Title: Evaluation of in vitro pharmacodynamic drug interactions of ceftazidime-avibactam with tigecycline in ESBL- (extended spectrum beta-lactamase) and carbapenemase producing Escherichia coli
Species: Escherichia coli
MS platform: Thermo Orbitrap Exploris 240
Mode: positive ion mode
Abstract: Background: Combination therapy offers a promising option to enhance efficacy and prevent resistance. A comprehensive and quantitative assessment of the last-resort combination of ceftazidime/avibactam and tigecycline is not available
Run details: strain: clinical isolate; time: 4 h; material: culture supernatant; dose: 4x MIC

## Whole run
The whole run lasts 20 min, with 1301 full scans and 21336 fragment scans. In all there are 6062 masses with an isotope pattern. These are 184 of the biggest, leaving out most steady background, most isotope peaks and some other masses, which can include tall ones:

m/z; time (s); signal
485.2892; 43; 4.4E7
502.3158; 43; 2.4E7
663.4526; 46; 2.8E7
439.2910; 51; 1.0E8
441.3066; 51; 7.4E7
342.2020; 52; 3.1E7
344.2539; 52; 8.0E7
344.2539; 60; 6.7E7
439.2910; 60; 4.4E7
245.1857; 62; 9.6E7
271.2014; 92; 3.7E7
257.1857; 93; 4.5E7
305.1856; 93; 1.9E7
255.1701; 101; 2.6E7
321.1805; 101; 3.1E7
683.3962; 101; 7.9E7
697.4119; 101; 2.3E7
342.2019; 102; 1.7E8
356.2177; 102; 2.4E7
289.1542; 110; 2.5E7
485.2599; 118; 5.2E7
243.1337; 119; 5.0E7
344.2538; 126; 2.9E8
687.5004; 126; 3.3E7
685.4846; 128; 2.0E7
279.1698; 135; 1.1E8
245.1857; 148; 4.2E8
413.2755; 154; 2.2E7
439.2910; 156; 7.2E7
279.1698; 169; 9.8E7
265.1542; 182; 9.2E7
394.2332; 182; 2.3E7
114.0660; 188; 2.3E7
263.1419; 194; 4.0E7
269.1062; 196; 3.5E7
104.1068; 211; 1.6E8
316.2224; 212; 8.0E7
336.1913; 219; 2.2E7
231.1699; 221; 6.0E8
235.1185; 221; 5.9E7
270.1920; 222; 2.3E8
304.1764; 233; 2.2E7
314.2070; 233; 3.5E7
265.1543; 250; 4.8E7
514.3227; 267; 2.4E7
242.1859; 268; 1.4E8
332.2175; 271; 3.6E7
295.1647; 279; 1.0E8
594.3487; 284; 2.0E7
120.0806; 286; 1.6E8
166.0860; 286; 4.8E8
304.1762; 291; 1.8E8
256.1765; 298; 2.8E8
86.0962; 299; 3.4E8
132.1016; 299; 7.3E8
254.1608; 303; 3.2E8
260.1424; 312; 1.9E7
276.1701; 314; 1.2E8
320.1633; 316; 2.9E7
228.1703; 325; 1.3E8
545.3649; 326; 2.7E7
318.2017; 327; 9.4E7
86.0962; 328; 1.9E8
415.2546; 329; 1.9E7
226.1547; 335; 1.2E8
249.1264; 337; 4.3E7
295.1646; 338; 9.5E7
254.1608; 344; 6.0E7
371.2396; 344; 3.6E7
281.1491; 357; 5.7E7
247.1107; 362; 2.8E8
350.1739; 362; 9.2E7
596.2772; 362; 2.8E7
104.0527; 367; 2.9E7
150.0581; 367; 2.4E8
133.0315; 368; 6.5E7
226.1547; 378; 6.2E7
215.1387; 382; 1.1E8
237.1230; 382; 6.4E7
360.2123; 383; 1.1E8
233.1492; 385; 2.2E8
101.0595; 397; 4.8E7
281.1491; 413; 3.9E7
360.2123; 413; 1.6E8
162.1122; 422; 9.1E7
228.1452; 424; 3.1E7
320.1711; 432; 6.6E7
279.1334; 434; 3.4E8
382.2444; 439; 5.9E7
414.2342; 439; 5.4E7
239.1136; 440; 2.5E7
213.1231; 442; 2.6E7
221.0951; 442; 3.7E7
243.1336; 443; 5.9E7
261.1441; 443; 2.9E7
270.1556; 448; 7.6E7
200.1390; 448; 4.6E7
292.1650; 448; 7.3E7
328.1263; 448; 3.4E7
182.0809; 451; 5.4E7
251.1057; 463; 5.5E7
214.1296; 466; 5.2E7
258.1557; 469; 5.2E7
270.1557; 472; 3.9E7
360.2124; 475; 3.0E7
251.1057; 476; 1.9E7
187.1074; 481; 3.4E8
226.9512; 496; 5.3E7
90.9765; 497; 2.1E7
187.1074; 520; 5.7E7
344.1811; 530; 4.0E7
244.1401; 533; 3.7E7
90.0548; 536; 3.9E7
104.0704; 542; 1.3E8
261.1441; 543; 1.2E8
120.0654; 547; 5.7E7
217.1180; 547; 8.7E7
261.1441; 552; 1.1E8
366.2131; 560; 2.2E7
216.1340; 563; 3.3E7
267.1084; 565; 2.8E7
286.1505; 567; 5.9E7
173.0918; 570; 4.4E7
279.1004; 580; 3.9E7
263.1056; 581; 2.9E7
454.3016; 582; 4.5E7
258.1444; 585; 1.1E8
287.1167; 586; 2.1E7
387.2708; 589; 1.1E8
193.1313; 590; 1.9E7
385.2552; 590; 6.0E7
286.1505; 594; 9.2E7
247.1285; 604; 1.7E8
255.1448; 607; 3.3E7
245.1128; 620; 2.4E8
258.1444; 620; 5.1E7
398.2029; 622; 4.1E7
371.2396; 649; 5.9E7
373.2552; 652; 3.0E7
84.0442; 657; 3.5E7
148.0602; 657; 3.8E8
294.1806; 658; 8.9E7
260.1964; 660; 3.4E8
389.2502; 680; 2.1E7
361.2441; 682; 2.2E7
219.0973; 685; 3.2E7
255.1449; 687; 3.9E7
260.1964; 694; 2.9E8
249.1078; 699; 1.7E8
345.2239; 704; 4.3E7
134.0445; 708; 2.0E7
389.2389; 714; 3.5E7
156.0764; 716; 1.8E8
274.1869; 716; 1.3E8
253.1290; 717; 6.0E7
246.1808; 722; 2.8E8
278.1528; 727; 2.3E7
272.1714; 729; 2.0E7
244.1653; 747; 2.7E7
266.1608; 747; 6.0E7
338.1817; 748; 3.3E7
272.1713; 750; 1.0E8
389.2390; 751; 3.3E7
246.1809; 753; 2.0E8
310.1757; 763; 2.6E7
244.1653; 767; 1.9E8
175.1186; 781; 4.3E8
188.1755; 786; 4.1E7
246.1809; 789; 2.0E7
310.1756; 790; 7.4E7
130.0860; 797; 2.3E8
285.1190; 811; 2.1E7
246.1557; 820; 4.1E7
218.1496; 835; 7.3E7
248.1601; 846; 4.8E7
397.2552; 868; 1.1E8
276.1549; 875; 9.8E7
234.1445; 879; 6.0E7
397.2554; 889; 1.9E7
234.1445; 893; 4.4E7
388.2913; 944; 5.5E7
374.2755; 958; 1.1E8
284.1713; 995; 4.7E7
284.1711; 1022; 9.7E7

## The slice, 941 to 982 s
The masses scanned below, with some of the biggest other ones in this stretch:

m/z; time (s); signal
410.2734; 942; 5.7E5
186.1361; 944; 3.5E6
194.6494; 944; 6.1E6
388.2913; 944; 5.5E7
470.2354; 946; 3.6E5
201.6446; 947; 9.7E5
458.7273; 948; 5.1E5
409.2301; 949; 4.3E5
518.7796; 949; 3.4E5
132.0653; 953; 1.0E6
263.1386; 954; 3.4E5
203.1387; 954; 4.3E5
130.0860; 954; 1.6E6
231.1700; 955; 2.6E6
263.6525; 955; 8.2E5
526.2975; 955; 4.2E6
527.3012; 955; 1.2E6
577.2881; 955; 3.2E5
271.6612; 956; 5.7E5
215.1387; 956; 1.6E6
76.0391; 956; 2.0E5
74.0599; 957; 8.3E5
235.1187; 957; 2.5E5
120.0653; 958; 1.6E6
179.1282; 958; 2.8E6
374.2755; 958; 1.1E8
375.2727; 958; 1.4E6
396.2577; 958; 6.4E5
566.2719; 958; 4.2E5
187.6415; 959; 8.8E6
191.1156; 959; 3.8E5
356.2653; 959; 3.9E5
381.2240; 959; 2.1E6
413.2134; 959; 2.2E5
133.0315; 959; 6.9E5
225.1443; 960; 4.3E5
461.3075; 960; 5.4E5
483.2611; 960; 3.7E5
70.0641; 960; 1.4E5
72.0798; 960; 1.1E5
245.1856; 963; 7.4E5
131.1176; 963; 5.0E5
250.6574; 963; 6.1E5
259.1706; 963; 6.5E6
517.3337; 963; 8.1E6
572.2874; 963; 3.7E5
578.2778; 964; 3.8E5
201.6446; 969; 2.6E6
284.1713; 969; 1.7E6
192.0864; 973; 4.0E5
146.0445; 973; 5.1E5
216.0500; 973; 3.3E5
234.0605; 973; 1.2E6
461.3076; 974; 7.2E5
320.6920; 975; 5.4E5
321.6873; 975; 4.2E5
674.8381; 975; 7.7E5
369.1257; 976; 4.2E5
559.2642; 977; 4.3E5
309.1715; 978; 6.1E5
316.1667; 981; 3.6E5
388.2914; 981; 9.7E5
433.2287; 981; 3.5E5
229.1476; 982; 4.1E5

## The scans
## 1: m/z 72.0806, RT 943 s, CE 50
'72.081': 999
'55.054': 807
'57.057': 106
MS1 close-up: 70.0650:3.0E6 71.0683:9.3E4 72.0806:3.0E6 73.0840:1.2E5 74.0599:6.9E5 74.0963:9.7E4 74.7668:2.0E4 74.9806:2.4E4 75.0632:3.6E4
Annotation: The ion is C4H10N+. Confidence 1.00.
Assigned peaks:
- 72.081 C4H10N+ (precursor)
- 55.054 C4H7+ loss of NH3

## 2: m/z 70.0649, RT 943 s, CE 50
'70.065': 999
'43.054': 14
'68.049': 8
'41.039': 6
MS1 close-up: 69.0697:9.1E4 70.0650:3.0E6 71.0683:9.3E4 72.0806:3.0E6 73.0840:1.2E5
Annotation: The ion is C4H8N+. Confidence 0.99.
Assigned peaks:
- 70.065 C4H8N+ (precursor)
- 43.054 C3H7+ loss of HCN
- 41.039 C3H5+ loss of CH3N

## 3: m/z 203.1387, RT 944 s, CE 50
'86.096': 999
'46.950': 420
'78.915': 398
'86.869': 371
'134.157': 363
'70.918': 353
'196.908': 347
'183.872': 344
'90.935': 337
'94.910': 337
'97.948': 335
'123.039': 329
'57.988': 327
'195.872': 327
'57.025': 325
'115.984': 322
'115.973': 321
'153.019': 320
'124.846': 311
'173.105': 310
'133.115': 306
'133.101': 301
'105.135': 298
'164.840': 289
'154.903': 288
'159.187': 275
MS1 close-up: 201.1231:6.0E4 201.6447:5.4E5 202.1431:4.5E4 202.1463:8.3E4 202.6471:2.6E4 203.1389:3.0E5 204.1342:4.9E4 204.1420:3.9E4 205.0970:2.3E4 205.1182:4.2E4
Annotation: The ion is C9H19N2O3+. A better scan would help confirm this. Some main peaks are unassigned, so the spectrum may be mixed.

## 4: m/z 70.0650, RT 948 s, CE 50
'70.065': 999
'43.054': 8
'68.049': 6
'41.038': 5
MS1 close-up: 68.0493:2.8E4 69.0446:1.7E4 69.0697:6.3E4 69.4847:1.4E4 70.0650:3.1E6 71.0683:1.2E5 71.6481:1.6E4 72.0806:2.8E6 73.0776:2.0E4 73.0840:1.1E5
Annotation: The ion is C4H8N+. Confidence 0.99.
Assigned peaks:
- 70.065 C4H8N+ (precursor)
- 43.054 C3H7+ loss of HCN
- 41.038 C3H5+ loss of CH3N

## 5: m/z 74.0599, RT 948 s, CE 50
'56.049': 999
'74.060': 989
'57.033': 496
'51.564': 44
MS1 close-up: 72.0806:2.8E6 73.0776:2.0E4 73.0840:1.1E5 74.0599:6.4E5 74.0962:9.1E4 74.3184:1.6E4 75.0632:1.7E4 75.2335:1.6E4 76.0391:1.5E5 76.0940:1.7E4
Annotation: Ion C3H8NO+, likely [M+H]+ of C3H7NO; structure open. Confidence 0.89.
Assigned peaks:
- 74.060 C3H8NO+ (precursor)
- 57.033 C3H5O+ loss of NH3
- 56.049 C3H6N+ loss of H2O
Structure candidates for C3H7NO [M+H]+, most likely first:
- Aminoacetone, CC(=O)CN (39%)
- Propanamide, CCC(N)=O (9%)
- 2-aminoprop-2-en-1-ol, C=C(N)CO (3%)
- not listed (49%)

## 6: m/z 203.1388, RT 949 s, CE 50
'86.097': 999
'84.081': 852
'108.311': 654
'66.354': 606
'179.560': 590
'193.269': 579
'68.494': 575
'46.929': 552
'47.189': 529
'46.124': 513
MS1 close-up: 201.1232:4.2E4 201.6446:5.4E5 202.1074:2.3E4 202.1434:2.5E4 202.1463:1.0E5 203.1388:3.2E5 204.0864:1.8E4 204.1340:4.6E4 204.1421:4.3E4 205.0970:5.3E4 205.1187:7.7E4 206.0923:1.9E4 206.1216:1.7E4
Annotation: The ion is C9H19N2O3+. Some main peaks are unassigned, so the spectrum may be mixed.

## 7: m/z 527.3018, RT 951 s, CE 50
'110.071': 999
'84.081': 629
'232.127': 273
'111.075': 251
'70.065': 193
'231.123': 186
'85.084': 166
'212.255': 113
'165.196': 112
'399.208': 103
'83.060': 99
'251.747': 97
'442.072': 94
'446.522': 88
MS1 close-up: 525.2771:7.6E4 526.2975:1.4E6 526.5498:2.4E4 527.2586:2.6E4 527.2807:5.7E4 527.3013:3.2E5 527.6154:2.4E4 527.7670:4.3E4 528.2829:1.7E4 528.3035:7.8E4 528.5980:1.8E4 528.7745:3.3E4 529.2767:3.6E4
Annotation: Ion C23H40N7O7+, likely [M+H]+ of C23H39N7O7; structure open. What was isolated is the M+1 isotope of that ion. Confidence 0.91.

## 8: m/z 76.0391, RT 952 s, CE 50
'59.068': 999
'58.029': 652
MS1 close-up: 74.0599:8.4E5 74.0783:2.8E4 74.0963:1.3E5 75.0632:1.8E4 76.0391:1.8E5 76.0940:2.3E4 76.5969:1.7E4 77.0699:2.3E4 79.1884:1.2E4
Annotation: Ion formula probably C2H6NO2+. A better scan would help confirm this. Some main peaks are unassigned, so the spectrum may be mixed.

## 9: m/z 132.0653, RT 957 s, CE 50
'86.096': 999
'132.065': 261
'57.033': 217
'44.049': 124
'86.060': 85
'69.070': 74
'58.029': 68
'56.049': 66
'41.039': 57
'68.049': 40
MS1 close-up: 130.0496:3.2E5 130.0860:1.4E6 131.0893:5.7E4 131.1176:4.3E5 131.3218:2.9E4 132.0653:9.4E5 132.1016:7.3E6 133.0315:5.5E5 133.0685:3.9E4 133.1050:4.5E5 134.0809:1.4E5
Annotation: The ion is C5H10NO3+. Some main peaks are unassigned, so the spectrum may be mixed. The spectrum may be mixed.

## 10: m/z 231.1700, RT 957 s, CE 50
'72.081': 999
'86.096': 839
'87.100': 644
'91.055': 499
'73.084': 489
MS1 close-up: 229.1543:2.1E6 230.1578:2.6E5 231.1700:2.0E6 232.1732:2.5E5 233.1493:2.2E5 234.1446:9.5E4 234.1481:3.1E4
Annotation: Ion C11H23N2O3+, likely [M+H]+ of C11H22N2O3; structure open. Confidence 0.86.
Assigned peaks:
- 91.055 C7H7+
- 86.096 C5H12N+
- 72.081 C4H10N+
Structure candidates for C11H22N2O3 [M+H]+, most likely first:
- Valylleucine, CC(C)CC(NC(=O)C(N)C(C)C)C(=O)O (15%)
- ValylIsoleucine, CCC(C)C(NC(=O)C(N)C(C)C)C(=O)O (4%)
- Leucylvaline, CC(C)CC(N)C(=O)NC(C(=O)O)C(C)C (3%)
- not listed (78%)

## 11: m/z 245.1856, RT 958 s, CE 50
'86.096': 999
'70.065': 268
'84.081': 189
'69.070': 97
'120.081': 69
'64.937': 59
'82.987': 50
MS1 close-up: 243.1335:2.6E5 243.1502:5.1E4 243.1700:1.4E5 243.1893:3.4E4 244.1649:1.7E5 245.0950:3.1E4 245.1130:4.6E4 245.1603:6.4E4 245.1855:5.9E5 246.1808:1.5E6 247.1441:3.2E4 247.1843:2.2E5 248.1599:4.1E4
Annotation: Tentatively H-Leu-Ile-OH, CCC(C)C(NC(=O)C(N)CC(C)C)C(=O)O or a related isomer (C12H24N2O3, [M+H]+). Confidence 0.56.
Assigned peaks:
- 120.081 C8H10N+
- 86.096 C5H12N+
- 84.081 C5H10N+
- 70.065 C4H8N+
- 69.070 C5H9+

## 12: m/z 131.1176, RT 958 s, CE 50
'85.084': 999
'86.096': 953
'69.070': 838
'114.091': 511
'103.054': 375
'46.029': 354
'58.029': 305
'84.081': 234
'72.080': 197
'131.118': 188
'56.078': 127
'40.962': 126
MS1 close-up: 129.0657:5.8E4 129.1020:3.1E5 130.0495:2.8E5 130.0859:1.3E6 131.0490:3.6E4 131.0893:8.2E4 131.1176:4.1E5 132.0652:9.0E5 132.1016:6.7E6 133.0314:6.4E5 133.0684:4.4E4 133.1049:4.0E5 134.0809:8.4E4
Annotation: Ion C6H15N2O+, likely [M+H]+ of C6H14N2O; structure open. Confidence 0.96. Likely class: Carboxylic acids and derivatives.
Assigned peaks:
- 131.118 C6H15N2O+ (precursor)
- 114.091 C6H12NO+ loss of NH3
- 86.096 C5H12N+ loss of CH3NO
- 84.081 C5H10N+ loss of CH5NO
- 72.080 C4H10N+ loss of C2H5NO
- 69.070 C5H9+ loss of CH6N2O
- 58.029 C2H4NO+ loss of C4H11N
- 46.029 CH4NO+ loss of C5H11N
Structure candidates for C6H14N2O [M+H]+, most likely first:
- N-(5-aminopentyl)formamide, NCCCCCNC=O (45%)
- not listed (55%)

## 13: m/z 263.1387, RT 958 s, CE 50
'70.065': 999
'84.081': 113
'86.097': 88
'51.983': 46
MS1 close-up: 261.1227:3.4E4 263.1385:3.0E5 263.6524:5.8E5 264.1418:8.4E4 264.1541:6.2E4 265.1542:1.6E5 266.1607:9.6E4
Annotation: Ion C14H19N2O3+, likely [M+H]+ of C14H18N2O3; structure open. Confidence 0.88.
Assigned peaks:
- 86.097 C5H12N+
- 84.081 C5H10N+
- 70.065 C4H8N+

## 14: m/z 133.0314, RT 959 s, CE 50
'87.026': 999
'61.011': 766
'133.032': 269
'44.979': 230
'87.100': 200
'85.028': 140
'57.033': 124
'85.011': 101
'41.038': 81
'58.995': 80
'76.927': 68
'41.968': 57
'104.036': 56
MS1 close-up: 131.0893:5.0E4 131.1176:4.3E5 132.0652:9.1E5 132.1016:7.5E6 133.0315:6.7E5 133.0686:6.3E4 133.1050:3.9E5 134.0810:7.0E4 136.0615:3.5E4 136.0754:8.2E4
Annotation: Ion C5H9O2S+, likely [M+H]+ of C5H8O2S; structure open. Confidence 0.72.
Assigned peaks:
- 133.032 C5H9O2S+ (precursor)
- 87.026 C4H7S+ loss of CH2O2
- 85.028 C4H5O2+ loss of CH4S
- 85.011 C4H5S+ loss of CH4O2
- 61.011 C2H5S+ loss of C3H4O2
- 58.995 C2H3S+ loss of C3H6O2
- 57.033 C3H5O+ loss of C2H4OS
- 44.979 CHS+ loss of C4H8O2
- 41.038 C3H5+ loss of C2H4O2S
Structure candidates for C5H8O2S [M+H]+, most likely first:
- 3-methylsulfanyloxolan-2-one, CSC1CCOC1=O (19%)
- not listed (81%)

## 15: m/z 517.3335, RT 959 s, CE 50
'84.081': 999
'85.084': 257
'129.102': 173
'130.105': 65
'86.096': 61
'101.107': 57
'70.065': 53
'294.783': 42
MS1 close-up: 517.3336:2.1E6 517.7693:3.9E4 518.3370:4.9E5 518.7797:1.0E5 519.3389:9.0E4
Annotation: Ion C23H45N6O7+, likely [M+H]+ of C23H44N6O7; structure open. A better scan would help confirm this. Confidence 0.93.
Assigned peaks:
- 129.102 C6H13N2O+
- 101.107 C5H13N2+
- 86.096 C5H12N+
- 84.081 C5H10N+
- 70.065 C4H8N+

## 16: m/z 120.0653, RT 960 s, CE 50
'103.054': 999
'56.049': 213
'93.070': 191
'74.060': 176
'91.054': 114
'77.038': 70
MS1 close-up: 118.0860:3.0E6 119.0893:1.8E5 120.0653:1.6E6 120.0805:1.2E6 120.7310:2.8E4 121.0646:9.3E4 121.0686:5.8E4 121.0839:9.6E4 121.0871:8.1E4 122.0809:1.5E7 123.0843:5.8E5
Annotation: The ion is C4H10NO3+.

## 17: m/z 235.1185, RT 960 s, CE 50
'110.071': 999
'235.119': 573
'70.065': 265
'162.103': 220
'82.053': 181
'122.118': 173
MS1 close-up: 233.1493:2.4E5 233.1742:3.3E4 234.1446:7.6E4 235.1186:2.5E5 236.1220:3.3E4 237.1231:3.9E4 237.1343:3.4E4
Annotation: Likely Cyclo(his-pro), O=C1C(Cc2cnc[nH]2)N=C(O)C2CCCN12 (C11H14N4O2, [M+H]+). Confidence 0.84.
Assigned peaks:
- 235.119 C11H15N4O2+ (precursor)
- 162.103 C9H12N3+ loss of C2H3NO2
- 110.071 C5H8N3+ histidine immonium
- 70.065 C4H8N+ pyrrolinium (proline/pyrrolidine immonium)
Structure candidates for C11H14N4O2 [M+H]+, most likely first:
- Cyclo(his-pro), O=C1C(Cc2cnc[nH]2)N=C(O)C2CCCN12 (84%)
- not listed (16%)

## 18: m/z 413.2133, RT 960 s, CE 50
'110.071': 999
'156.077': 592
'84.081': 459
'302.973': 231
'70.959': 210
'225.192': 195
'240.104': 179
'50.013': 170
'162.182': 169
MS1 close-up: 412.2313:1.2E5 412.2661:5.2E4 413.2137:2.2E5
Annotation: Tentatively NCCCCC(N)C(=O)NC(CCC(=O)O)C(=O)NC(Cc1cnc[nH]1)C(=O)O or a related isomer (C17H28N6O6, [M+H]+). A better scan would help confirm this. Confidence 0.51.
Assigned peaks:
- 156.077 C6H10N3O2+
- 110.071 C5H8N3+
- 84.081 C5H10N+

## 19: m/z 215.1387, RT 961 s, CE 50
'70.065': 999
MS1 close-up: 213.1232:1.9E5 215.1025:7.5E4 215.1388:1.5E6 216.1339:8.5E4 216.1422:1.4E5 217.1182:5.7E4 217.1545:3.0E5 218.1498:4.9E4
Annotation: [M+H]+ of C10H18N2O3; probably H-Pro-Val-OH, CC(C)C(NC(=O)C1CCCN1)C(=O)O or a near isomer. Confidence 0.77. Likely class: Carboxylic acids and derivatives.
Assigned peaks:
- 70.065 C4H8N+

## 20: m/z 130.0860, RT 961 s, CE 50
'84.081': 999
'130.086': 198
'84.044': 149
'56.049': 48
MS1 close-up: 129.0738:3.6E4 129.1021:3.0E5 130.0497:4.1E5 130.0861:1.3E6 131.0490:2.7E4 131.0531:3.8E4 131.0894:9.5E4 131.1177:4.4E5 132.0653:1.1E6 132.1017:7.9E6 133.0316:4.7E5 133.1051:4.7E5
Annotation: Tentatively Pipecolic acid, O=C(O)C1CCCCN1 (C6H11NO2, [M+H]+). Confidence 0.70.
Assigned peaks:
- 130.086 C6H12NO2+ (precursor)
- 84.081 C5H10N+ loss of CH2O2
- 84.044 C4H6NO+ loss of C2H6O
- 56.049 C3H6N+ loss of C3H6O2
Structure candidates for C6H11NO2 [M+H]+, most likely first:
- Pipecolic acid, O=C(O)C1CCCCN1 (70%)
- not listed (30%)

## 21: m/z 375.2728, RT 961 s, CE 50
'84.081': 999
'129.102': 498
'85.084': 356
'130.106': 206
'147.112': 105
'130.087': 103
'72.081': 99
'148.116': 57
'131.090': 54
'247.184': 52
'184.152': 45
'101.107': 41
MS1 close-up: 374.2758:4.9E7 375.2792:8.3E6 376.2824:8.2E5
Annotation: Low-mass fragments fit 147.112 C6H15N2O2+, 129.102 C6H13N2O+, 84.081 C5H10N+, 72.081 C4H10N+. Possible markers: 84.081 (lysine or pipecolate immonium). The spectrum may be mixed.

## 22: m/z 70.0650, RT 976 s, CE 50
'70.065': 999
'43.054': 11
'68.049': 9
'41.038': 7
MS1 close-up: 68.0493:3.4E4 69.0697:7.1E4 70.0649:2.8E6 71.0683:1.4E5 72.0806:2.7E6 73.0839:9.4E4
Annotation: The ion is C4H8N+. Confidence 0.99.
Assigned peaks:
- 70.065 C4H8N+ (precursor)
- 43.054 C3H7+ loss of HCN
- 41.038 C3H5+ loss of CH3N

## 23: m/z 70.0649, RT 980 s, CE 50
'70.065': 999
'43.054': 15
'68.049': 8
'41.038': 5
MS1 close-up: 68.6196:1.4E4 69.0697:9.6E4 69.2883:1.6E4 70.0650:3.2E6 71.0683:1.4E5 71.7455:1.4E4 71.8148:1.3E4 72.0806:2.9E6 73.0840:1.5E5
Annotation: The ion is C4H8N+. Confidence 0.99.
Assigned peaks:
- 70.065 C4H8N+ (precursor)
- 43.054 C3H7+ loss of HCN
- 41.038 C3H5+ loss of CH3N

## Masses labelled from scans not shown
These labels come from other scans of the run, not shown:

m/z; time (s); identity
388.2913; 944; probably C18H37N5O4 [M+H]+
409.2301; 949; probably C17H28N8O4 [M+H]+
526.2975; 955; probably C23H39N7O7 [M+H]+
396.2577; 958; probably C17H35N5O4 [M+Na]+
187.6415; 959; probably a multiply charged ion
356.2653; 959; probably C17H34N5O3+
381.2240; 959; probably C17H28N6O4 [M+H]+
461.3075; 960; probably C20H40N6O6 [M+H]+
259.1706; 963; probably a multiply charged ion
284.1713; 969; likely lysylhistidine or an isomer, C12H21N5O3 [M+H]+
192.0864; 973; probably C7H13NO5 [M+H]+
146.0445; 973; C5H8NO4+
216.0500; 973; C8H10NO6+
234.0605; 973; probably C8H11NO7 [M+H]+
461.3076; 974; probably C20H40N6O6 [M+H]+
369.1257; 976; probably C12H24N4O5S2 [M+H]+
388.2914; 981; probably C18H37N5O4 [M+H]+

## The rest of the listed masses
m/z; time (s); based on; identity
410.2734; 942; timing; probably [M+Na]+ of the molecule that gives 388.2913 (C18H37N5O4)
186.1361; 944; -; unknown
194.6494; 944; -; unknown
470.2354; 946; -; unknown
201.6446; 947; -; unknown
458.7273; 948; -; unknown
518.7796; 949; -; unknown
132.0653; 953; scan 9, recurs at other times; probably C5H10NO3+ (the spectrum may be mixed) (perhaps background, or a peak's tail)
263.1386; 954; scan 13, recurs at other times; probably C14H18N2O3 [M+H]+ (perhaps background, or a peak's tail)
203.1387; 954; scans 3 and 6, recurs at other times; probably C9H19N2O3+ (the spectrum may be mixed) (perhaps background, or a peak's tail)
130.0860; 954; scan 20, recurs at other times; tentatively Pipecolic acid, C6H11NO2 [M+H]+ (perhaps background, or a peak's tail)
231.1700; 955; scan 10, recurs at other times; probably C11H22N2O3 [M+H]+ (perhaps background, or a peak's tail)
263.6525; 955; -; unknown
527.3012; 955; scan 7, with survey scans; probably an isotope peak of 526.2975
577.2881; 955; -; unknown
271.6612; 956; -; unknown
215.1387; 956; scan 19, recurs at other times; likely H-Pro-Val-OH or an isomer, C10H18N2O3 [M+H]+ (perhaps background, or a peak's tail)
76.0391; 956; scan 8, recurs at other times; tentatively C2H6NO2+ (the spectrum may be mixed) (perhaps background, or a peak's tail)
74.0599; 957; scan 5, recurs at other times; probably C3H7NO [M+H]+ (perhaps background, or a peak's tail)
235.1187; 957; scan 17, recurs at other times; likely Cyclo(his-pro), C11H14N4O2 [M+H]+ (perhaps background, or a peak's tail)
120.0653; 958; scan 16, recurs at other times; probably C4H10NO3+ (perhaps background, or a peak's tail)
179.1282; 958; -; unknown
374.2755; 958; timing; probably [M+H]+ of the molecule that gives 396.2577 (C17H35N5O4)
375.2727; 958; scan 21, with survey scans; probably an isotope peak of 374.2755
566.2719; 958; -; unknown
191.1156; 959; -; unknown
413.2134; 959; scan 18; tentatively NCCCCC(N)C(=O)NC(CCC(=O)O)C(=O)NC(Cc1cnc[nH]1)C(=O)O or an isomer, C17H28N6O6 [M+H]+
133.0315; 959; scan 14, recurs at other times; probably C5H8O2S [M+H]+ (perhaps background, or a peak's tail)
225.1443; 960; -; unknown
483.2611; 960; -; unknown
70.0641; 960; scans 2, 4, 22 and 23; C4H8N+
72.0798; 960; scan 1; C4H10N+
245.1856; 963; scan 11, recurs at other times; tentatively H-Leu-Ile-OH or an isomer, C12H24N2O3 [M+H]+ (perhaps background, or a peak's tail)
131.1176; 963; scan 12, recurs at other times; probably C6H14N2O [M+H]+ (perhaps background, or a peak's tail)
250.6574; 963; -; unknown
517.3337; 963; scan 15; probably C23H44N6O7 [M+H]+
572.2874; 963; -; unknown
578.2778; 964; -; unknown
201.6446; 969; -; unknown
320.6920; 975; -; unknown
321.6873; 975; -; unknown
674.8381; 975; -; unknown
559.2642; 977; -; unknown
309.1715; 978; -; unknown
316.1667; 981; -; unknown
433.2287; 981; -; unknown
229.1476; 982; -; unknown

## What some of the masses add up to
- At 944 s, 2 masses probably come from one molecule, C18H37N5O4: 388.2913 [M+H]+ and 410.2734 [M+Na]+.
- At 958 s, 2 masses probably come from one molecule, C17H35N5O4: 396.2577 [M+Na]+ and 374.2755 [M+H]+.